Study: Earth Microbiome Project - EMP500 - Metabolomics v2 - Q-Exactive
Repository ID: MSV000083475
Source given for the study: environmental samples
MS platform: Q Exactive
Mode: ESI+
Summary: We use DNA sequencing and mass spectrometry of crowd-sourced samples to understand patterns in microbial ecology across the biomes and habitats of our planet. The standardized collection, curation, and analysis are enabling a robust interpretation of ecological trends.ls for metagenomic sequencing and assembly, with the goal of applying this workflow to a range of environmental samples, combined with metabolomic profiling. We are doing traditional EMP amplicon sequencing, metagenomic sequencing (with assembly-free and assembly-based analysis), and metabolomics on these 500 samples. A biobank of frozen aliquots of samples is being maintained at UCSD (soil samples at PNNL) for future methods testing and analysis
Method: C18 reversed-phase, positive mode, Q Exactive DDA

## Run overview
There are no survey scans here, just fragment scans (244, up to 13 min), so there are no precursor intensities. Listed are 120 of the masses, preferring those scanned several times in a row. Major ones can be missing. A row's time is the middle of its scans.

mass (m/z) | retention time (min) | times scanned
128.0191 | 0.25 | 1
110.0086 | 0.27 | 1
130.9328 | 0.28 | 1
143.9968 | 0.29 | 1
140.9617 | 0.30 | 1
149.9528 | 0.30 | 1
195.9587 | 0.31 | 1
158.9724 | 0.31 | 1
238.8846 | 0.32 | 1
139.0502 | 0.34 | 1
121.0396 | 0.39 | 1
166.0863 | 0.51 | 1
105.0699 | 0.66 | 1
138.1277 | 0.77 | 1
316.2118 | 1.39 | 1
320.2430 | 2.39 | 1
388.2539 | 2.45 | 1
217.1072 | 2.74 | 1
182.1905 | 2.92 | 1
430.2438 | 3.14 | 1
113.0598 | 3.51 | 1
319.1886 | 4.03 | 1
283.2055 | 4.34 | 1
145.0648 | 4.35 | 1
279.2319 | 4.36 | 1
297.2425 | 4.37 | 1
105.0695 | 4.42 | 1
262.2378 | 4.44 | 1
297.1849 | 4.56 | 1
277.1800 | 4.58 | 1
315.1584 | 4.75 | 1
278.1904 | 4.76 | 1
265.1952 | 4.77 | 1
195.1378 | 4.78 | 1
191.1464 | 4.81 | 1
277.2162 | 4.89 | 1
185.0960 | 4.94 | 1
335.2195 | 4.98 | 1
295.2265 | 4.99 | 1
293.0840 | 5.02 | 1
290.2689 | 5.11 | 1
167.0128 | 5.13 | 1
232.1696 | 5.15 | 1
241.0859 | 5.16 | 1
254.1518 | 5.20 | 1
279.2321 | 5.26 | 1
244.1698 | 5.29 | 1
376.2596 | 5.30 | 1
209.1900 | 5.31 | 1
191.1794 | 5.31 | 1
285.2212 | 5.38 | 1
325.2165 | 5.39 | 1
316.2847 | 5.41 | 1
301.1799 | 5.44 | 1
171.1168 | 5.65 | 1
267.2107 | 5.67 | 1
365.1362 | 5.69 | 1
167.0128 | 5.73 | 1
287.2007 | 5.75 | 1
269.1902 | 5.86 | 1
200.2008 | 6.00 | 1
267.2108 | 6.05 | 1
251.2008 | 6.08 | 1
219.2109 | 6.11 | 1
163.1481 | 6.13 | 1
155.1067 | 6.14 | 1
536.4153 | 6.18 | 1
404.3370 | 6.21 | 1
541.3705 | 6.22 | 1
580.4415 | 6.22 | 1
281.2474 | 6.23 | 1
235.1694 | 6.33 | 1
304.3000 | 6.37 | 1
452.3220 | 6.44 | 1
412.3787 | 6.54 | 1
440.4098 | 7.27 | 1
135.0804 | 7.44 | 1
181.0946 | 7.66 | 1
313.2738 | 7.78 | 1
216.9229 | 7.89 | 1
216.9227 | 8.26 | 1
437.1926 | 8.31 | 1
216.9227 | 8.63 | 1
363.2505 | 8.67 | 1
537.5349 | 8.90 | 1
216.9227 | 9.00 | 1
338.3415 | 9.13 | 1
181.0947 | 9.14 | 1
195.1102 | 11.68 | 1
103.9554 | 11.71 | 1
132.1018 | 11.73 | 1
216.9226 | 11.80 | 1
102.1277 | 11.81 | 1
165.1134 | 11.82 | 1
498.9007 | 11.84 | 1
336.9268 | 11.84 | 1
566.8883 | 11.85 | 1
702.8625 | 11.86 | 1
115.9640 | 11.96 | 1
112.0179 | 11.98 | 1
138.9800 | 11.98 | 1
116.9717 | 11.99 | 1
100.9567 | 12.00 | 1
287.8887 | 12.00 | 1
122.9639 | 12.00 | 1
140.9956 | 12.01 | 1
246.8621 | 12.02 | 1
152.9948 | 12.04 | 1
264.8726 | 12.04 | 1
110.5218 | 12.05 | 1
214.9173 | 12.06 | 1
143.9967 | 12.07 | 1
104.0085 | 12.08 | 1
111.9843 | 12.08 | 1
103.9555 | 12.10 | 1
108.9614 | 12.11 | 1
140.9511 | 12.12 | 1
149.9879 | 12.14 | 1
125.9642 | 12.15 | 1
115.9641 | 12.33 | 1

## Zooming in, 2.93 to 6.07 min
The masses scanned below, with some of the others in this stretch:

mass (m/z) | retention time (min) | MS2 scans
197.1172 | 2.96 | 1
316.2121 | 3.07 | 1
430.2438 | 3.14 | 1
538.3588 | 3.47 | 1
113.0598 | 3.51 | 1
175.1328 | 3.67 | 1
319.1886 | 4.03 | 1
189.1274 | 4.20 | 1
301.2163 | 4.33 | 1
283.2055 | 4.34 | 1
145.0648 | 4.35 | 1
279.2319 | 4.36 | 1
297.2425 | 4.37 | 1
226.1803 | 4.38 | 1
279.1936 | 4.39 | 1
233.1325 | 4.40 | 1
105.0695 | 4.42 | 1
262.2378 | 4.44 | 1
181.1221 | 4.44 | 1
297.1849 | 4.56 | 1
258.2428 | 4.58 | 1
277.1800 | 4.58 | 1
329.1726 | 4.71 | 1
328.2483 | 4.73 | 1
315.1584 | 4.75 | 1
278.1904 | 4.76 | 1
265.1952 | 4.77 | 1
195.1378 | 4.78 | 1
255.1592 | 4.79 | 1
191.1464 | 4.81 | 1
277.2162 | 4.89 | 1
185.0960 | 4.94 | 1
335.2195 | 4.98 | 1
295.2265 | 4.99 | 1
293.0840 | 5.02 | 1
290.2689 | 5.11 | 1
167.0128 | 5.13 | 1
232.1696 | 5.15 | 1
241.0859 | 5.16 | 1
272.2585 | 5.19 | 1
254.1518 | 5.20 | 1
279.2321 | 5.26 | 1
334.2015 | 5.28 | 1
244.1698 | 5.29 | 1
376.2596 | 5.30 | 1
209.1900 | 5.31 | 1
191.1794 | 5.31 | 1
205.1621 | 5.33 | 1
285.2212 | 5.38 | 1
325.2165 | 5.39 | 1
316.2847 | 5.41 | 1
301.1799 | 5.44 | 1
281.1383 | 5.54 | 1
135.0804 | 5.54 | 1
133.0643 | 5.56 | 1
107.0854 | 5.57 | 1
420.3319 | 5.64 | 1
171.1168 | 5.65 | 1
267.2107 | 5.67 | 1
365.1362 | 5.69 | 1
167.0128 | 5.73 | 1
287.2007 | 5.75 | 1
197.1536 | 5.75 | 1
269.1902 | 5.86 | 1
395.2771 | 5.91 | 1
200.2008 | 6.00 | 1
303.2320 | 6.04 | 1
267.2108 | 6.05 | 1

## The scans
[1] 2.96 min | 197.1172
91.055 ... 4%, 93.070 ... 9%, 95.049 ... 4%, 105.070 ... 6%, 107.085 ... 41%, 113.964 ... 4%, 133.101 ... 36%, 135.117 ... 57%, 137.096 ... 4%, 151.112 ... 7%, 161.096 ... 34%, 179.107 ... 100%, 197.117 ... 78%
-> C11H16O3, seen as [M+H]+. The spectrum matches Loliolide, CC1(C)CC(O)CC2(C)OC(=O)C=C12 (MSI level 2). (Organoheterocyclic compounds > Benzofurans).
Peak formulas, by exact mass: 91.055: C7H7+ (loss of C4H10O3); 93.070: C7H9+ (loss of C4H8O3); 95.049: C6H7O+ (loss of C5H10O2); 105.070: C8H9+ (loss of C3H8O3); 107.085: C8H11+ (loss of C3H6O3); 133.101: C10H13+ (loss of CH2O2 + H2O); 135.117: C10H15+ (loss of CH2O3); 137.096: C9H13O+ (loss of C2H4O2); 151.112: C10H15O+ (loss of CH2O2); 161.096: C11H13O+ (loss of 2 H2O); 179.107: C11H15O2+ (loss of H2O); 197.117: C11H17O3+ (precursor)

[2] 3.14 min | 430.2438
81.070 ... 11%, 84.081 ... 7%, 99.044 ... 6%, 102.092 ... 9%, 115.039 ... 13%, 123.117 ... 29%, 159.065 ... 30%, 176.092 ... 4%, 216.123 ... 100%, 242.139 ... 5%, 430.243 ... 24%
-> Ion formula C21H36NO8+; adduct and structure open. Estimated probability 0.99. Likely class: Carboxylic acids and derivatives.
Peak formulas, by exact mass: 81.070: C6H9+; 84.081: C5H10N+; 99.044: C5H7O2+; 102.092: C5H12NO+; 115.039: C5H7O3+; 123.117: C9H15+; 159.065: C7H11O4+; 176.092: C7H14NO4+; 216.123: C10H18NO4+; 242.139: C12H20NO4+ (loss of C9H16O4); 430.243: C21H36NO8+ (precursor)

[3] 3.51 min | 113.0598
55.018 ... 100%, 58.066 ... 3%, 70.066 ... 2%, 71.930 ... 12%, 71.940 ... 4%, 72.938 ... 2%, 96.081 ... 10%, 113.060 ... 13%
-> Ion formula C6H9O2+; adduct and structure open. Estimated probability 0.99.
Peak formulas, by exact mass: 55.018: C3H3O+ (loss of C3H6O); 113.060: C6H9O2+ (precursor)

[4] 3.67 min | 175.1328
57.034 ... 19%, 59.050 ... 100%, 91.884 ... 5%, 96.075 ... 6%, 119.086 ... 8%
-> C9H19O3+; most likely C9H18O3 as [M+H]+. No structure assigned. Estimated probability 0.99.
Structure candidates for C9H18O3 [M+H]+, most likely first: 2,4,6-Triethyl-1,3,5-trioxane, CCC1OC(CC)OC(CC)O1 0.49; none of these 0.51
Peak formulas, by exact mass: 57.034: C3H5O+ (loss of C6H14O2); 59.050: C3H7O+ (loss of C6H12O2)

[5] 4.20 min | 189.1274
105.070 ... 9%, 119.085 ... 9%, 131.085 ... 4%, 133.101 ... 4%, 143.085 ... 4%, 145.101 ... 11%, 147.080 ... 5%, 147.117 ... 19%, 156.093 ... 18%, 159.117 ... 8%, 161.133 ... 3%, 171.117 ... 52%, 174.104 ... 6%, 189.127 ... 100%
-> Ion formula C13H17O+; adduct and structure open. Estimated probability 1.00.
Peak formulas, by exact mass: 105.070: C8H9+ (loss of C5H8O); 119.085: C9H11+ (loss of C4H6O); 131.085: C10H11+ (loss of C3H6O); 133.101: C10H13+ (loss of C3H4O); 143.085: C11H11+ (loss of C2H6O); 145.101: C11H13+ (loss of C2H4O); 147.080: C10H11O+ (loss of C3H6); 147.117: C11H15+ (loss of C2H2O); 156.093: C12H12+•; 159.117: C12H15+ (loss of CH2O); 161.133: C12H17+ (loss of CO); 171.117: C13H15+ (loss of H2O); 174.104: C12H14O+•; 189.127: C13H17O+ (precursor)

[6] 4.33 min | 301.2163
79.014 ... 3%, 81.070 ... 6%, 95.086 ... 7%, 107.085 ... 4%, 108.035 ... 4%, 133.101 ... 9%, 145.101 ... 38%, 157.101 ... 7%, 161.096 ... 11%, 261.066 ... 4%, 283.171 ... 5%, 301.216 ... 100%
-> Ion formula C20H29O2+; adduct and structure open. Estimated probability 1.00.
Peak formulas, by exact mass: 81.070: C6H9+; 95.086: C7H11+; 107.085: C8H11+ (loss of C12H18O2); 133.101: C10H13+ (loss of C10H16O2); 145.101: C11H13+ (loss of C9H16O2); 157.101: C12H13+ (loss of C8H16O2); 161.096: C11H13O+ (loss of C9H16O); 301.216: C20H29O2+ (precursor)

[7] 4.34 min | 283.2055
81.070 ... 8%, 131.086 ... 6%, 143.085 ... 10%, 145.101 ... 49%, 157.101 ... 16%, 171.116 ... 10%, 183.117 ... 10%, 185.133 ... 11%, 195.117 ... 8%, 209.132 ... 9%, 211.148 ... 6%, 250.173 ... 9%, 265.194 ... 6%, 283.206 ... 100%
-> Ion formula C20H27O+; adduct and structure open. Estimated probability 1.00.
Peak formulas, by exact mass: 81.070: C6H9+; 131.086: C10H11+ (loss of C10H16O); 143.085: C11H11+ (loss of C9H16O); 145.101: C11H13+ (loss of C9H14O); 157.101: C12H13+ (loss of C8H14O); 171.116: C13H15+ (loss of C7H12O); 183.117: C14H15+ (loss of C6H12O); 185.133: C14H17+ (loss of C6H10O); 195.117: C15H15+ (loss of C5H12O); 209.132: C16H17+ (loss of C4H10O); 211.148: C16H19+ (loss of C4H8O); 250.173: C19H22+•; 283.206: C20H27O+ (precursor)

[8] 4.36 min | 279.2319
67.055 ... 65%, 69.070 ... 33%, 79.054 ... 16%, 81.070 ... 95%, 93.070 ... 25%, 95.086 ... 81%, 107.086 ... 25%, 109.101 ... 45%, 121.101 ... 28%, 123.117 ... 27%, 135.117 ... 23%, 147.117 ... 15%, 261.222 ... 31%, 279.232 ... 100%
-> Ion formula C18H31O2+; adduct and structure open. Estimated probability 1.00. Likely class: Fatty Acyls.
Peak formulas, by exact mass: 67.055: C5H7+; 69.070: C5H9+; 79.054: C6H7+; 81.070: C6H9+ (loss of C12H22O2); 93.070: C7H9+ (loss of C11H22O2); 95.086: C7H11+ (loss of C11H20O2); 107.086: C8H11+ (loss of C10H20O2); 109.101: C8H13+ (loss of C10H18O2); 121.101: C9H13+ (loss of C9H18O2); 123.117: C9H15+ (loss of C9H16O2); 135.117: C10H15+ (loss of C8H16O2); 147.117: C11H15+ (loss of C7H16O2); 261.222: C18H29O+ (loss of H2O); 279.232: C18H31O2+ (precursor)

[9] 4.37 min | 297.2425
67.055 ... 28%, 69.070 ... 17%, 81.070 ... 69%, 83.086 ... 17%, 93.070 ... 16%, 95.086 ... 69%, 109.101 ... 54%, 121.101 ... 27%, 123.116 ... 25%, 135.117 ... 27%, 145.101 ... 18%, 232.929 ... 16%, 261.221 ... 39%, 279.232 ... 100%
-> Tentatively the lipid FA 18:1;O2 (C18H34O4, [M+H-H2O]+). Estimated probability 0.55.
Peak formulas, by exact mass: 67.055: C5H7+; 69.070: C5H9+; 81.070: C6H9+; 83.086: C6H11+; 93.070: C7H9+; 95.086: C7H11+; 109.101: C8H13+ (loss of C10H20O3); 121.101: C9H13+ (loss of C9H20O3); 123.116: C9H15+ (loss of C9H18O3); 135.117: C10H15+ (loss of C8H18O3); 145.101: C11H13+; 261.221: C18H29O+ (loss of 2 H2O); 279.232: C18H31O2+ (loss of H2O)

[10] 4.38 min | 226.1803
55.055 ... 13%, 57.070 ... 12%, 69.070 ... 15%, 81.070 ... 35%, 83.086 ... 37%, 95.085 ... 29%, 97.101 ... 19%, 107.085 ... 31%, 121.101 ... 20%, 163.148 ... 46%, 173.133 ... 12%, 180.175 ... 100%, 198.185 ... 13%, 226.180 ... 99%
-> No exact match. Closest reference: FA 13:1;O2 ([M+H-H2O]+ 227.1642), shifted by -0.9840 (+HN -O). Ion formula C13H24NO2+. Reads as O replaced by NH (such as acid to amide). The formula is firmer than the structure.
Peak formulas, by exact mass: 55.055: C4H7+ (loss of C9H17NO2); 57.070: C4H9+ (loss of C9H15NO2); 69.070: C5H9+ (loss of C8H15NO2); 81.070: C6H9+ (loss of C7H15NO2); 83.086: C6H11+ (loss of C7H13NO2); 95.085: C7H11+ (loss of C6H13NO2); 97.101: C7H13+ (loss of C6H11NO2); 107.085: C8H11+ (loss of C5H13NO2); 121.101: C9H13+ (loss of C4H11NO2); 163.148: C12H19+ (loss of CH5NO2); 180.175: C12H22N+ (loss of CH2O2); 226.180: C13H24NO2+ (precursor)

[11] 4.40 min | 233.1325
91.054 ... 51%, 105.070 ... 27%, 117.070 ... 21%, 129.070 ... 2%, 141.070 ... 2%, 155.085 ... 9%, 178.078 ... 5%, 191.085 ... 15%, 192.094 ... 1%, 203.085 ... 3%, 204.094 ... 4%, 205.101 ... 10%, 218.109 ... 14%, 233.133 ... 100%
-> Ion formula C18H17+; adduct and structure open. Estimated probability 1.00.
Peak formulas, by exact mass: 91.054: C7H7+ (loss of C11H10); 105.070: C8H9+ (loss of C10H8); 117.070: C9H9+ (loss of C9H8); 155.085: C12H11+ (loss of C6H6); 191.085: C15H11+ (loss of C3H6); 203.085: C16H11+ (loss of C2H6); 205.101: C16H13+ (loss of C2H4); 218.109: C17H14+•; 233.133: C18H17+ (precursor)

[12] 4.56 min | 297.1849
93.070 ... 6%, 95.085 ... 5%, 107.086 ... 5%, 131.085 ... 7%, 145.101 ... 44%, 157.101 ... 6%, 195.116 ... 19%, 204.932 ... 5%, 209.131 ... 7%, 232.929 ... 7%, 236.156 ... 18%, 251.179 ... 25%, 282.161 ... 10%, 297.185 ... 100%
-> Ion formula C20H25O2+; adduct and structure open. Estimated probability 1.00. Likely class: Prenol lipids.
Peak formulas, by exact mass: 93.070: C7H9+; 95.085: C7H11+; 107.086: C8H11+ (loss of C12H14O2); 131.085: C10H11+ (loss of C10H14O2); 145.101: C11H13+ (loss of C9H12O2); 157.101: C12H13+ (loss of C8H12O2); 195.116: C15H15+ (loss of C5H10O2); 236.156: C18H20+•; 251.179: C19H23+ (loss of CH2O2); 282.161: C19H22O2+•; 297.185: C20H25O2+ (precursor)

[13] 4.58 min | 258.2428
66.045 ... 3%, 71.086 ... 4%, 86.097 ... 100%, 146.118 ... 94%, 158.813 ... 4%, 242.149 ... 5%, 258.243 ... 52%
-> C15H32NO2+; most likely C15H31NO2 as [M+H]+. No structure assigned. Estimated probability 0.97.
Peak formulas, by exact mass: 71.086: C5H11+ (loss of C10H21NO2); 86.097: C5H12N+ (loss of C10H20O2); 146.118: C7H16NO2+ (loss of C8H16); 258.243: C15H32NO2+ (precursor)

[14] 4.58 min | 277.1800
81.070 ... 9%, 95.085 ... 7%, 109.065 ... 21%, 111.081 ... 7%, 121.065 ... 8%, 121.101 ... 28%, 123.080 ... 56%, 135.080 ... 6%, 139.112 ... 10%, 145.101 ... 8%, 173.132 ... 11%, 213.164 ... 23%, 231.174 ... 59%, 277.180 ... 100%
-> Ion formula C17H25O3+; adduct and structure open. Estimated probability 1.00.
Peak formulas, by exact mass: 81.070: C6H9+ (loss of C11H16O3); 95.085: C7H11+ (loss of C10H14O3); 109.065: C7H9O+ (loss of C10H16O2); 111.081: C7H11O+ (loss of C10H14O2); 121.065: C8H9O+ (loss of C9H16O2); 121.101: C9H13+ (loss of C8H12O3); 123.080: C8H11O+ (loss of C9H14O2); 135.080: C9H11O+ (loss of C8H14O2); 139.112: C9H15O+ (loss of C8H10O2); 145.101: C11H13+ (loss of C6H12O3); 173.132: C13H17+ (loss of C4H8O3); 213.164: C16H21+ (loss of CH2O2 + H2O); 231.174: C16H23O+ (loss of CH2O2); 277.180: C17H25O3+ (precursor)

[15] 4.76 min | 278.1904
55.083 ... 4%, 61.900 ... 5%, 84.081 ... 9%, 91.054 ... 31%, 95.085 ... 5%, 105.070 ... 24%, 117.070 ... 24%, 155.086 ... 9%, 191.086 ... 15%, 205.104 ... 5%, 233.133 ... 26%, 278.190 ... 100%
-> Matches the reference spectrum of Amitriptyline. Formula C20H23N, ion [M+H]+, structure CN(C)CCC=C1c2ccccc2CCc2ccccc21. Belongs to Dibenzocycloheptenes.
Peak formulas, by exact mass: 84.081: C5H10N+ (loss of C15H14); 91.054: C7H7+ benzyl/tropylium; 105.070: C8H9+ (loss of C12H15N); 117.070: C9H9+ (loss of C11H15N); 155.086: C12H11+ (loss of C8H13N); 191.086: C15H11+ (loss of C5H13N); 233.133: C18H17+ (loss of C2H7N); 278.190: C20H24N+ (precursor)

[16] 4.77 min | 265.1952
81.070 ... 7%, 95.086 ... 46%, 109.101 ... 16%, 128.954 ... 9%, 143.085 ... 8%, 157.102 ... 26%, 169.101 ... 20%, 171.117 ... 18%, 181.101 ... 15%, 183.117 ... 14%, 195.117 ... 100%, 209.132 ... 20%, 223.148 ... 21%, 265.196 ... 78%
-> Ion formula C20H25+; adduct and structure open. Estimated probability 1.00.
Structure candidates for C20H28O2 [M+H-2H2O]+, most likely first: C=C(C)c1ccc2c(c1)C(O)CC1C(C)(CO)CCCC21C 0.13; none of these 0.87
Peak formulas, by exact mass: 81.070: C6H9+ (loss of C14H16); 95.086: C7H11+ (loss of C13H14); 109.101: C8H13+ (loss of C12H12); 143.085: C11H11+ (loss of C9H14); 157.102: C12H13+ (loss of C8H12); 169.101: C13H13+ (loss of C7H12); 171.117: C13H15+ (loss of C7H10); 181.101: C14H13+ (loss of C6H12); 183.117: C14H15+ (loss of C6H10); 195.117: C15H15+ (loss of C5H10); 209.132: C16H17+ (loss of C4H8); 223.148: C17H19+ (loss of C3H6); 265.196: C20H25+ (precursor)

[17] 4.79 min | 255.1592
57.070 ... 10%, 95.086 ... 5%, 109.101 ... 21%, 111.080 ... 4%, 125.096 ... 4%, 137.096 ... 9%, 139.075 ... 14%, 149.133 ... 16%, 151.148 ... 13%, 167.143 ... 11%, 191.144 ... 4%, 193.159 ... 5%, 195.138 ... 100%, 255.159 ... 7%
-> C14H23O4+; most likely C14H22O4 as [M+H]+. No structure assigned. Estimated probability 0.91.
Peak formulas, by exact mass: 57.070: C4H9+ (loss of C10H14O4); 95.086: C7H11+ (loss of C7H12O4); 109.101: C8H13+ (loss of C6H10O4); 137.096: C9H13O+ (loss of C5H10O3); 139.075: C8H11O2+ (loss of C6H12O2); 149.133: C11H17+ (loss of C3H6O4); 151.148: C11H19+ (loss of C3H4O4); 167.143: C11H19O+ (loss of C3H4O3); 193.159: C13H21O+ (loss of CH2O3); 195.138: C12H19O2+ (loss of C2H4O2); 255.159: C14H23O4+ (precursor)

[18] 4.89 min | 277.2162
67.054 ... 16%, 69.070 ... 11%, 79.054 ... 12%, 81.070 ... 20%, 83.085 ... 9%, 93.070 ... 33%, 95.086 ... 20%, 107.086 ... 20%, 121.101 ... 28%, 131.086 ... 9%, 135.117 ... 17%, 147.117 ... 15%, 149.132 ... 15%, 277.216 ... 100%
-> Ion formula C18H29O2+; adduct and structure open. Estimated probability 1.00. Likely class: Fatty Acyls.
Peak formulas, by exact mass: 67.054: C5H7+; 69.070: C5H9+; 79.054: C6H7+ (loss of C12H22O2); 81.070: C6H9+ (loss of C12H20O2); 83.085: C6H11+ (loss of C12H18O2); 93.070: C7H9+ (loss of C11H20O2); 95.086: C7H11+ (loss of C11H18O2); 107.086: C8H11+ (loss of C10H18O2); 121.101: C9H13+ (loss of C9H16O2); 131.086: C10H11+ (loss of C8H18O2); 135.117: C10H15+ (loss of C8H14O2); 147.117: C11H15+ (loss of C7H14O2); 149.132: C11H17+ (loss of C7H12O2); 277.216: C18H29O2+ (precursor)

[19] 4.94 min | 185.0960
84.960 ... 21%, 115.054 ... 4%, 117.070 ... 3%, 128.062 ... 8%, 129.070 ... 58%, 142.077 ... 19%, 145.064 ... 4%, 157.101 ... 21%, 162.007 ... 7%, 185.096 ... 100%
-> Ion formula C13H13O+; adduct and structure open. Estimated probability 1.00.
Peak formulas, by exact mass: 115.054: C9H7+ (loss of C4H6O); 117.070: C9H9+ (loss of C4H4O); 128.062: C10H8+•; 129.070: C10H9+ (loss of C3H4O); 142.077: C11H10+•; 157.101: C12H13+ (loss of CO); 185.096: C13H13O+ (precursor)

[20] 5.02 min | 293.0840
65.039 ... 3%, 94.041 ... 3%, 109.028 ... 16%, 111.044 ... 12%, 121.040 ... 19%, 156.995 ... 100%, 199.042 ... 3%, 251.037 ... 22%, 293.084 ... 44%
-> Best structure, with high confidence: 4-((4-Isopropoxyphenyl)sulfonyl)phenol, CC(C)Oc1ccc(S(=O)(=O)c2ccc(O)cc2)cc1 (C15H16O4S, [M+H]+). Estimated probability 0.91. Likely class: Benzene and substituted derivatives.
Structure candidates for C15H16O4S [M+H]+, most likely first: 4-((4-Isopropoxyphenyl)sulfonyl)phenol, CC(C)Oc1ccc(S(=O)(=O)c2ccc(O)cc2)cc1 0.91; none of these 0.09
Peak formulas, by exact mass: 109.028: C6H5O2+ (loss of C9H12O2S); 111.044: C6H7O2+ (loss of C9H10O2S); 156.995: C6H5O3S+ from *S(=O)(=O)c1ccc(O)cc1; 251.037: C12H11O4S+ (loss of C3H6); 293.084: C15H17O4S+ (precursor)

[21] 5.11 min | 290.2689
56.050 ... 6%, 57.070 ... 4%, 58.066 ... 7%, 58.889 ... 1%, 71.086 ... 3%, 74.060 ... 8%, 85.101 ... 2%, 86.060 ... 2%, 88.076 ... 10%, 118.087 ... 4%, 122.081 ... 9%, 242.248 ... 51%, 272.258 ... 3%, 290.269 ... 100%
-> C16H36NO3+; most likely C16H35NO3 as [M+H]+. No structure assigned. Estimated probability 0.90. Likely class: Organonitrogen compounds.
Structure candidates for C16H35NO3 [M+H]+, most likely first: N,N-bis(2-hydroxyethyl)dodecan-1-amine oxide, CCCCCCCCCCCC[N+]([O-])(CCO)CCO 0.49; none of these 0.51
Peak formulas, by exact mass: 56.050: C3H6N+; 57.070: C4H9+; 58.066: C3H8N+; 71.086: C5H11+; 74.060: C3H8NO+; 88.076: C4H10NO+; 118.087: C5H12NO2+ (loss of C11H24O); 122.081: C4H12NO3+ (loss of C12H24); 242.248: C15H32NO+ (loss of CH4O2); 272.258: C16H34NO2+ (loss of H2O); 290.269: C16H36NO3+ (precursor)

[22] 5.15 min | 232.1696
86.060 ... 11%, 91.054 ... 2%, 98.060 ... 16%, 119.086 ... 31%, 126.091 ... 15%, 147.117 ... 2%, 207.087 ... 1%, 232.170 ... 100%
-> C15H22NO+; most likely C15H21NO as [M+H]+. No structure assigned. Estimated probability 0.97. Likely class: Benzene and substituted derivatives.
Peak formulas, by exact mass: 86.060: C4H8NO+ (loss of C11H14); 91.054: C7H7+ (loss of C8H15NO); 98.060: C5H8NO+ (loss of C10H14); 119.086: C9H11+ (loss of C6H11NO); 126.091: C7H12NO+ (loss of C8H10); 147.117: C11H15+ (loss of C4H7NO); 232.170: C15H22NO+ (precursor)

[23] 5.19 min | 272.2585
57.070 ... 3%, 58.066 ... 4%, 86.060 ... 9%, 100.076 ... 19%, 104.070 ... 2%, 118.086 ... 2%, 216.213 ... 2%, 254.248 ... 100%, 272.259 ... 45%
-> C16H34NO2+; most likely C16H33NO2 as [M+H]+. No structure assigned. Estimated probability 0.80.
Structure candidates for C16H33NO2 [M+H]+, most likely first: CCCCCCCCCCCCN1CCOC(O)C1 (in silico) 0.11; none of these 0.89
Peak formulas, by exact mass: 58.066: C3H8N+; 86.060: C4H8NO+ (loss of C12H26O); 100.076: C5H10NO+ (loss of C11H24O); 254.248: C16H32NO+ (loss of H2O); 272.259: C16H34NO2+ (precursor)

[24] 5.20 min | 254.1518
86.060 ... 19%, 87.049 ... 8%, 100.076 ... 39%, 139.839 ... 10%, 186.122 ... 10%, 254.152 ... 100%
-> Appears at about the same time as scan 22, and together they fit one molecule, C15H21NO, as [M+H]+ there and [M+Na]+ here. So this ion is probably C15H21NNaO+.
Peak formulas, by exact mass: 86.060: C4H8NO+ (loss of C11H13Na); 100.076: C5H10NO+ (loss of C10H11Na); 254.152: C15H21NNaO+ (precursor)

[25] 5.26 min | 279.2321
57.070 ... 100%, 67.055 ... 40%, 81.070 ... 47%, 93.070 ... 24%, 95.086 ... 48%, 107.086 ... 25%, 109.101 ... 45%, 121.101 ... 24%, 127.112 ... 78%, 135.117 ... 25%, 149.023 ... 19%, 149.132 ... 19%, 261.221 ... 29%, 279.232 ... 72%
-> Ion formula C18H31O2+; adduct and structure open. Estimated probability 1.00.
Peak formulas, by exact mass: 57.070: C4H9+; 67.055: C5H7+; 81.070: C6H9+ (loss of C12H22O2); 93.070: C7H9+ (loss of C11H22O2); 95.086: C7H11+ (loss of C11H20O2); 107.086: C8H11+ (loss of C10H20O2); 109.101: C8H13+ (loss of C10H18O2); 121.101: C9H13+ (loss of C9H18O2); 127.112: C8H15O+ (loss of C10H16O); 135.117: C10H15+ (loss of C8H16O2); 149.132: C11H17+ (loss of C7H14O2); 261.221: C18H29O+ (loss of H2O); 279.232: C18H31O2+ (precursor)

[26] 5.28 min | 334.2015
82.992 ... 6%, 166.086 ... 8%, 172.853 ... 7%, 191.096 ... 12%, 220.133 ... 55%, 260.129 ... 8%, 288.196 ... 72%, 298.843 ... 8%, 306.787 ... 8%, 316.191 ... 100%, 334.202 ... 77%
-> C19H28NO4+; most likely C19H27NO4 as [M+H]+. No structure assigned. Estimated probability 0.87.
Structure candidates for C19H27NO4 [M+H]+, most likely first: Drotebanol, COc1ccc2c(c1OC)C13CCN(C)C(C2)C1(O)CCC(O)C3 0.41; Methiosetin, CC(O)C1C(=O)C(=C(O)C2C(C)C=CC3CCCCC32)C(=O)N1C 0.06; CC(C)=CC1C(C)(C)C1(CN1C(=O)C2CCCCC2C1=O)C(=O)O 0.04; none of these 0.49
Peak formulas, by exact mass: 166.086: C9H12NO2+ (loss of C10H16O2); 220.133: C13H18NO2+ (loss of C6H10O2); 260.129: C15H18NO3+ (loss of C4H10O); 288.196: C18H26NO2+ (loss of CH2O2); 316.191: C19H26NO3+ (loss of H2O); 334.202: C19H28NO4+ (precursor)

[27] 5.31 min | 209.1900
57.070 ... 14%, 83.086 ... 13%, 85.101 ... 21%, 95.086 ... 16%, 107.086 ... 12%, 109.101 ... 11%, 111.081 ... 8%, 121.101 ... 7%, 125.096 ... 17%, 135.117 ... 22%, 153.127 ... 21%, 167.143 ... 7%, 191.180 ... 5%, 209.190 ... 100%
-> Ion formula C14H25O+; adduct and structure open. Estimated probability 1.00.
Peak formulas, by exact mass: 57.070: C4H9+ (loss of C10H16O); 83.086: C6H11+ (loss of C8H14O); 85.101: C6H13+ (loss of C8H12O); 95.086: C7H11+ (loss of C7H14O); 107.086: C8H11+ (loss of C6H14O); 109.101: C8H13+ (loss of C6H12O); 111.081: C7H11O+ (loss of C7H14); 121.101: C9H13+ (loss of C5H12O); 125.096: C8H13O+ (loss of C6H12); 135.117: C10H15+ (loss of C4H10O); 153.127: C10H17O+ (loss of C4H8); 167.143: C11H19O+ (loss of C3H6); 191.180: C14H23+ (loss of H2O); 209.190: C14H25O+ (precursor)

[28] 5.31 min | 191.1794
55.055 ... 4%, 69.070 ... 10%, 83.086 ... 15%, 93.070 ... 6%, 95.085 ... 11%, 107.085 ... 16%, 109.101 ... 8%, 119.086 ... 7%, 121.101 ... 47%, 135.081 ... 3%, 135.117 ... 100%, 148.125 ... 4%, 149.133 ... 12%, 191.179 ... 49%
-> Ion formula C14H23+; adduct and structure open. Estimated probability 1.00.
Peak formulas, by exact mass: 55.055: C4H7+ (loss of C10H16); 69.070: C5H9+ (loss of C9H14); 83.086: C6H11+ (loss of C8H12); 93.070: C7H9+ (loss of C7H14); 95.085: C7H11+ (loss of C7H12); 107.085: C8H11+ (loss of C6H12); 109.101: C8H13+ (loss of C6H10); 119.086: C9H11+ (loss of C5H12); 121.101: C9H13+ (loss of C5H10); 135.117: C10H15+ (loss of C4H8); 149.133: C11H17+ (loss of C3H6); 191.179: C14H23+ (precursor)

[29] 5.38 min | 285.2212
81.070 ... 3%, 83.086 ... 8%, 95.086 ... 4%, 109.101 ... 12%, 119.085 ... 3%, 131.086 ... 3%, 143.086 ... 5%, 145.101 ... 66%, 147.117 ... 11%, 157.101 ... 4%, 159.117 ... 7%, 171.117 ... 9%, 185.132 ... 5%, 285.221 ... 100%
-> Ion formula C20H29O+; adduct and structure open. Estimated probability 1.00.
Peak formulas, by exact mass: 81.070: C6H9+; 83.086: C6H11+; 95.086: C7H11+ (loss of C13H18O); 109.101: C8H13+ (loss of C12H16O); 119.085: C9H11+ (loss of C11H18O); 131.086: C10H11+ (loss of C10H18O); 143.086: C11H11+ (loss of C9H18O); 145.101: C11H13+ (loss of C9H16O); 147.117: C11H15+ (loss of C9H14O); 157.101: C12H13+ (loss of C8H16O); 159.117: C12H15+ (loss of C8H14O); 171.117: C13H15+ (loss of C7H14O); 185.132: C14H17+ (loss of C6H12O); 285.221: C20H29O+ (precursor)

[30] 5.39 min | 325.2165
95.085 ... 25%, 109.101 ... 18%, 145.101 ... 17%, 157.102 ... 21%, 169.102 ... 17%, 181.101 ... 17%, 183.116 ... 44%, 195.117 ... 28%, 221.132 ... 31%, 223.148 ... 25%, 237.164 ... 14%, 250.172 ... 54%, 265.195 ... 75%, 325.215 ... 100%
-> Ion formula C22H29O2+; adduct and structure open. Estimated probability 1.00.
Peak formulas, by exact mass: 95.085: C7H11+; 109.101: C8H13+; 145.101: C11H13+ (loss of C11H16O2); 157.102: C12H13+ (loss of C10H16O2); 169.102: C13H13+ (loss of C9H16O2); 181.101: C14H13+ (loss of C8H16O2); 183.116: C14H15+ (loss of C8H14O2); 195.117: C15H15+ (loss of C7H14O2); 221.132: C17H17+ (loss of C5H12O2); 223.148: C17H19+ (loss of C5H10O2); 237.164: C18H21+ (loss of C4H8O2); 250.172: C19H22+•; 265.195: C20H25+ (loss of C2H4O2); 325.215: C22H29O2+ (precursor)

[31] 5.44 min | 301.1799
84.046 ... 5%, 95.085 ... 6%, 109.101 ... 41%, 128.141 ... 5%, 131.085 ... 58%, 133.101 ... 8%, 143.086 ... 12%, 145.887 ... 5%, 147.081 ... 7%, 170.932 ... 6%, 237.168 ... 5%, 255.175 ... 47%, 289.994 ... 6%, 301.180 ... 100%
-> Ion formula C19H25O3+; adduct and structure open. Estimated probability 1.00. Likely class: Prenol lipids.
Peak formulas, by exact mass: 95.085: C7H11+; 109.101: C8H13+ (loss of C11H12O3); 131.085: C10H11+ (loss of C9H14O3); 133.101: C10H13+ (loss of C9H12O3); 143.086: C11H11+ (loss of C8H14O3); 147.081: C10H11O+ (loss of C9H14O2); 255.175: C18H23O+ (loss of CH2O2); 301.180: C19H25O3+ (precursor)

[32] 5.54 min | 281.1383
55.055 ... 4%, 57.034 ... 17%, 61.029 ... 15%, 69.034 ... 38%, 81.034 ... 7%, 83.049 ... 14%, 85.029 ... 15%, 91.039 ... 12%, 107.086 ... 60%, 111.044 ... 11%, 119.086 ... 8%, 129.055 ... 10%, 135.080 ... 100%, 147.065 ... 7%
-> Ion formula C15H21O5+; adduct and structure open. Estimated probability 1.00.
Structure candidates for C15H22O6 [M+H-H2O]+, most likely first: Cc1ccc(C2OC(CO)C(O)C(C(O)CO)O2)cc1C 0.27; Cc1ccc(C2OCC(O)C(C(O)C(O)CO)O2)cc1C 0.09; Cc1ccc(C2OCC(O)C(C(O)C(O)CO)O2)c(C)c1 0.07; none of these 0.57
Peak formulas, by exact mass: 55.055: C4H7+; 57.034: C3H5O+; 61.029: C2H5O2+; 69.034: C4H5O+; 81.034: C5H5O+; 83.049: C5H7O+ (loss of C10H14O4); 85.029: C4H5O2+ (loss of C11H16O3); 91.039: C3H7O3+ (loss of C12H14O2); 107.086: C8H11+ (loss of C7H10O5); 111.044: C6H7O2+ (loss of C9H14O3); 119.086: C9H11+ (loss of C6H10O5); 129.055: C6H9O3+ (loss of C9H12O2); 135.080: C9H11O+ (loss of C6H10O4); 147.065: C6H11O4+ (loss of C9H10O)

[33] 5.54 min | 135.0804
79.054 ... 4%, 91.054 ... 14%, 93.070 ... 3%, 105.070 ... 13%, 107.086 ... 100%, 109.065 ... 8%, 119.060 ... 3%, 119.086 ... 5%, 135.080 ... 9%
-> Ion formula C9H11O+; adduct and structure open. Estimated probability 1.00. Likely class: Benzene and substituted derivatives.
Peak formulas, by exact mass: 91.054: C7H7+ (loss of C2H4O); 105.070: C8H9+ (loss of CH2O); 107.086: C8H11+ (loss of CO); 109.065: C7H9O+ (loss of C2H2); 135.080: C9H11O+ (precursor)

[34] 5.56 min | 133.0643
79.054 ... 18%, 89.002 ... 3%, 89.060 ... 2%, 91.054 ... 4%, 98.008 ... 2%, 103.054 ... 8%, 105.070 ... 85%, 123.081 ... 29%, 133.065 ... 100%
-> Ion formula C9H9O+; adduct and structure open. Estimated probability 1.00. Likely class: Benzene and substituted derivatives.
Peak formulas, by exact mass: 79.054: C6H7+ (loss of C3H2O); 91.054: C7H7+ (loss of C2H2O); 103.054: C8H7+ (loss of CH2O); 105.070: C8H9+ (loss of CO); 133.065: C9H9O+ (precursor)

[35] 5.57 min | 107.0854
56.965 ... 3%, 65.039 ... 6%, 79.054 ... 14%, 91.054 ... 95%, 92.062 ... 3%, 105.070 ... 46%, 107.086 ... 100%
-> Ion formula C8H11+; adduct and structure open. Estimated probability 1.00.
Peak formulas, by exact mass: 65.039: C5H5+ (loss of C3H6); 79.054: C6H7+ (loss of C2H4); 91.054: C7H7+ (loss of CH4); 107.086: C8H11+ (precursor)

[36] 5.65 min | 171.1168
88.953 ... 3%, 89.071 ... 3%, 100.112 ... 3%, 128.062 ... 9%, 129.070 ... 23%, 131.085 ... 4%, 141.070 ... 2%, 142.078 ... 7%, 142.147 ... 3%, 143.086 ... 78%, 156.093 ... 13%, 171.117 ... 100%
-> Ion formula C13H15+; adduct and structure open. Estimated probability 0.99.
Peak formulas, by exact mass: 128.062: C10H8+•; 129.070: C10H9+ (loss of C3H6); 131.085: C10H11+ (loss of C3H4); 143.086: C11H11+ (loss of C2H4); 156.093: C12H12+•; 171.117: C13H15+ (precursor)

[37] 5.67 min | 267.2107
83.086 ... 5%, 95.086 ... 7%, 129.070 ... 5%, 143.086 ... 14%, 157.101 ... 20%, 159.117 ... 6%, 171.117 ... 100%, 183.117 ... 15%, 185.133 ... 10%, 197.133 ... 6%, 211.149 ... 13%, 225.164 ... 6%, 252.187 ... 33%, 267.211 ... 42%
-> Ion formula C20H27+; adduct and structure open. May be an in-source fragment. Estimated probability 0.95.
Peak formulas, by exact mass: 83.086: C6H11+ (loss of C14H16); 95.086: C7H11+ (loss of C13H16); 129.070: C10H9+ (loss of C10H18); 143.086: C11H11+ (loss of C9H16); 157.101: C12H13+ (loss of C8H14); 159.117: C12H15+ (loss of C8H12); 171.117: C13H15+ (loss of C7H12); 183.117: C14H15+ (loss of C6H12); 185.133: C14H17+ (loss of C6H10); 197.133: C15H17+ (loss of C5H10); 211.149: C16H19+ (loss of C4H8); 225.164: C17H21+ (loss of C3H6); 252.187: C19H24+•; 267.211: C20H27+ (precursor)

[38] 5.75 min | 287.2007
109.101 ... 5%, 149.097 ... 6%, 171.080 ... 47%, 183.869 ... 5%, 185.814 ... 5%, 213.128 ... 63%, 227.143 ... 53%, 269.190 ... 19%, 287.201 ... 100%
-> C19H27O2+; most likely C19H26O2 as [M+H]+. No structure assigned. Estimated probability 0.91. Likely class: Prenol lipids.
Structure candidates for C19H26O2 [M+H]+, most likely first: 19-Nor-4-hydroxyabieta-8,11,13-trien-7-one, CC(C)c1ccc2c(c1)C(=O)CC1C(C)(O)CCCC21C 0.40; 1,12-dihydroxy-20-norabieta-5(10),8,11,13-tetraene, CC(C)c1cc2c(cc1O)C1=C(CC2)C(C)(C)CCC1O 0.10; COc1cc2c(cc1C(C)C)C=C1C(C)(O)CCCC12C 0.06; none of these 0.44
Peak formulas, by exact mass: 109.101: C8H13+ (loss of C11H14O2); 171.080: C12H11O+ (loss of C7H16O); 213.128: C15H17O+ (loss of C4H10O); 227.143: C16H19O+ (loss of C3H8O); 269.190: C19H25O+ (loss of H2O); 287.201: C19H27O2+ (precursor)

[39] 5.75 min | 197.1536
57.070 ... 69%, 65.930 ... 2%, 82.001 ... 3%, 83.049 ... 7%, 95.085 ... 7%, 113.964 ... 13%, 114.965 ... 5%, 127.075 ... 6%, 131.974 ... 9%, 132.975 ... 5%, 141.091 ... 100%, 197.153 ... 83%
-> C12H21O2+; most likely C12H20O2 as [M+H]+. No structure assigned. Estimated probability 0.96.
Structure candidates for C12H20O2 [M+H]+, most likely first: 2-tert-butyl-5,5-dimethylcyclohexane-1,3-dione, CC1(C)CC(=O)C(C(C)(C)C)C(=O)C1 0.44; 5,5-dimethyl-3-(2-methylpropoxy)cyclohex-2-en-1-one, CC(C)COC1=CC(=O)CC(C)(C)C1 0.06; none of these 0.50
Peak formulas, by exact mass: 57.070: C4H9+ (loss of C8H12O2); 83.049: C5H7O+ (loss of C7H14O); 95.085: C7H11+ (loss of C5H10O2); 127.075: C7H11O2+ (loss of C5H10); 141.091: C8H13O2+ (loss of C4H8); 197.153: C12H21O2+ (precursor)

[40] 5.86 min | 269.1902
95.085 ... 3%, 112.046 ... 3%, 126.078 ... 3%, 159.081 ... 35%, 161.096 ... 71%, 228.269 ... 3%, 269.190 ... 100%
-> Best ion formula, uncertain: C19H25O+. Estimated probability 0.65.
Peak formulas, by exact mass: 95.085: C7H11+ (loss of C12H14O); 159.081: C11H11O+ (loss of C8H14); 161.096: C11H13O+ (loss of C8H12); 269.190: C19H25O+ (precursor)

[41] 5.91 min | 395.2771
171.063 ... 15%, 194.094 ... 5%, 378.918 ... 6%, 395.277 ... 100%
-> Ion formula C21H40NaO5+; adduct and structure open. Another ion of the same compound would help confirm this. Estimated probability 0.93.
Peak formulas, by exact mass: 171.063: C6H12NaO4+; 395.277: C21H40NaO5+ (precursor)

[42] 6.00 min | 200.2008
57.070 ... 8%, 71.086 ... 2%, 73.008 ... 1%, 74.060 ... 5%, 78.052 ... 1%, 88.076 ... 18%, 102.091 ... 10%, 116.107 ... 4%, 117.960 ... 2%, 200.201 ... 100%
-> C12H26NO+; most likely C12H25NO as [M+H]+. No structure assigned. Estimated probability 0.98. Likely class: Fatty Acyls.
Structure candidates for C12H25NO [M+H]+, most likely first: Dodecanamide, CCCCCCCCCCCC(N)=O 0.38; N,N-Dimethyldecanamide, CCCCCCCCCC(=O)N(C)C 0.06; none of these 0.56
Peak formulas, by exact mass: 57.070: C4H9+ (loss of C8H17NO); 71.086: C5H11+ (loss of C7H15NO); 74.060: C3H8NO+ (loss of C9H18); 88.076: C4H10NO+ (loss of C8H16); 102.091: C5H12NO+ (loss of C7H14); 116.107: C6H14NO+ (loss of C6H12); 200.201: C12H26NO+ (precursor)

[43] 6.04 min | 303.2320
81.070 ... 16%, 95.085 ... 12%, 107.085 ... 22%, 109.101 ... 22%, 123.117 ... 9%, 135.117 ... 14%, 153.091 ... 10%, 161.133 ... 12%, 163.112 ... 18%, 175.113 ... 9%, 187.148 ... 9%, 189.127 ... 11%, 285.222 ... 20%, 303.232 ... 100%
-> Ion formula C20H31O2+; adduct and structure open. Estimated probability 0.99.
Peak formulas, by exact mass: 81.070: C6H9+; 95.085: C7H11+; 107.085: C8H11+ (loss of C12H20O2); 109.101: C8H13+ (loss of C12H18O2); 123.117: C9H15+ (loss of C11H16O2); 135.117: C10H15+ (loss of C10H16O2); 153.091: C9H13O2+ (loss of C11H18); 161.133: C12H17+ (loss of C8H14O2); 163.112: C11H15O+ (loss of C9H16O); 175.113: C12H15O+ (loss of C8H16O); 187.148: C14H19+ (loss of C6H12O2); 189.127: C13H17O+ (loss of C7H14O); 285.222: C20H29O+ (loss of H2O); 303.232: C20H31O2+ (precursor)

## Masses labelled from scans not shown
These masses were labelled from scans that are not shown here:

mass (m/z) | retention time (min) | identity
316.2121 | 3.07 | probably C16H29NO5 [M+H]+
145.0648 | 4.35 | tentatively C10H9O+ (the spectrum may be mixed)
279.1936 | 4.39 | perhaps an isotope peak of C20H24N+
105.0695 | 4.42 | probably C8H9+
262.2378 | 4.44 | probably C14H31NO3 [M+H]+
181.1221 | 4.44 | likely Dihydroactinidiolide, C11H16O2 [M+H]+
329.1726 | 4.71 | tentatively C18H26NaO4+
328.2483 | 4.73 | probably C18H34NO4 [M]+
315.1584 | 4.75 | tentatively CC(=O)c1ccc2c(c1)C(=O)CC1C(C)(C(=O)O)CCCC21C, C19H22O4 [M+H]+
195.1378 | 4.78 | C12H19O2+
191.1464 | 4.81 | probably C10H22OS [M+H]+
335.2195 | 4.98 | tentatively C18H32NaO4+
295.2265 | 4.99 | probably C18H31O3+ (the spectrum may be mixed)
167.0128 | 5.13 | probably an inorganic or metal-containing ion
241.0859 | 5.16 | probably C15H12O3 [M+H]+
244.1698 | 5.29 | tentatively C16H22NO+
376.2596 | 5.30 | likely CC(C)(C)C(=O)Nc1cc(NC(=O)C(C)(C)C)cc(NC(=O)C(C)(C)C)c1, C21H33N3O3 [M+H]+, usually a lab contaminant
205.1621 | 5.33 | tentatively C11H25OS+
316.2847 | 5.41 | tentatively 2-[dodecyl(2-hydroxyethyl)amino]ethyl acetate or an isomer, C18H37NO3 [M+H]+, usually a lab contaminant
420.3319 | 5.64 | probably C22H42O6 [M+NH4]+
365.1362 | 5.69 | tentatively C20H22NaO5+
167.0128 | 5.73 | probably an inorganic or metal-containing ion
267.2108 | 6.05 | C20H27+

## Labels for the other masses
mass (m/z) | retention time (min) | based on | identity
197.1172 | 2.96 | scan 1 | putatively Loliolide, C11H16O3 [M+H]+
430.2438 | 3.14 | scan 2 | C21H36NO8+
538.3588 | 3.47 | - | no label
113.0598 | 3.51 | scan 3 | C6H9O2+
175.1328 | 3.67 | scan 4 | probably C9H18O3 [M+H]+
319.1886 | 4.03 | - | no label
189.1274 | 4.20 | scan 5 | C13H17O+
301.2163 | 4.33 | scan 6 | C20H29O2+
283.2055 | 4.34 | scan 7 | C20H27O+
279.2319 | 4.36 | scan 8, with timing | probably [M+H-2H2O]+ of the molecule that gives 297.2425 (tentatively FA 18:1;O2)
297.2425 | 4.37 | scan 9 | tentatively FA 18:1;O2, C18H34O4 [M+H-H2O]+
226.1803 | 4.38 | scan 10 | C13H24NO2+
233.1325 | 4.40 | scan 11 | C18H17+
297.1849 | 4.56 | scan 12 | C20H25O2+
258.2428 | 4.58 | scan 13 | probably C15H31NO2 [M+H]+
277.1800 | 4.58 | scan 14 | C17H25O3+
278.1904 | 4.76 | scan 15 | putatively Amitriptyline, C20H23N [M+H]+
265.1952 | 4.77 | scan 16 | C20H25+
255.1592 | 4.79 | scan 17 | probably C14H22O4 [M+H]+
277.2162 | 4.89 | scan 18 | C18H29O2+
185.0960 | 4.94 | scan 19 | C13H13O+
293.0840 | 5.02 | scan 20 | 4-((4-Isopropoxyphenyl)sulfonyl)phenol, C15H16O4S [M+H]+, usually a lab contaminant
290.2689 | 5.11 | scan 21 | probably C16H35NO3 [M+H]+
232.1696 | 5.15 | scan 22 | probably C15H21NO [M+H]+
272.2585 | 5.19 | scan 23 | probably C16H33NO2 [M+H]+
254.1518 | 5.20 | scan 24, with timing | probably [M+Na]+ of the molecule that gives 232.1696 (C15H21NO)
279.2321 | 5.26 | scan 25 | C18H31O2+
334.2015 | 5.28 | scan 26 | probably C19H27NO4 [M+H]+
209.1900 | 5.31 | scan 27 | C14H25O+
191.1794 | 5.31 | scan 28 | C14H23+
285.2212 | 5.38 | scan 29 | C20H29O+
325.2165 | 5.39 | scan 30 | C22H29O2+
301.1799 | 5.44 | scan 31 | C19H25O3+
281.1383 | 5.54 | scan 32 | C15H21O5+
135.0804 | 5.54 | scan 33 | C9H11O+
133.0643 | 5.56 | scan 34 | C9H9O+
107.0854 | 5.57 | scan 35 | C8H11+
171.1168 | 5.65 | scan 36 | C13H15+
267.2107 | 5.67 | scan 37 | probably C20H27+
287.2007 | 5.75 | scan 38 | probably C19H26O2 [M+H]+
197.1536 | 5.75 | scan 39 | probably C12H20O2 [M+H]+
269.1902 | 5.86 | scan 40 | tentatively C19H25O+
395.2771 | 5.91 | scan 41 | probably C21H40NaO5+
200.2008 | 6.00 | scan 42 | probably C12H25NO [M+H]+
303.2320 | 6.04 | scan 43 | C20H31O2+

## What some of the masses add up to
- At 4.37 min, 2 masses probably come from one molecule, tentatively FA 18:1;O2 (C18H34O4): 297.2425 [M+H-H2O]+ and 279.2319 [M+H-2H2O]+.
- At 5.15 min, 2 masses probably come from one molecule, C15H21NO: 232.1696 [M+H]+ and 254.1518 [M+Na]+.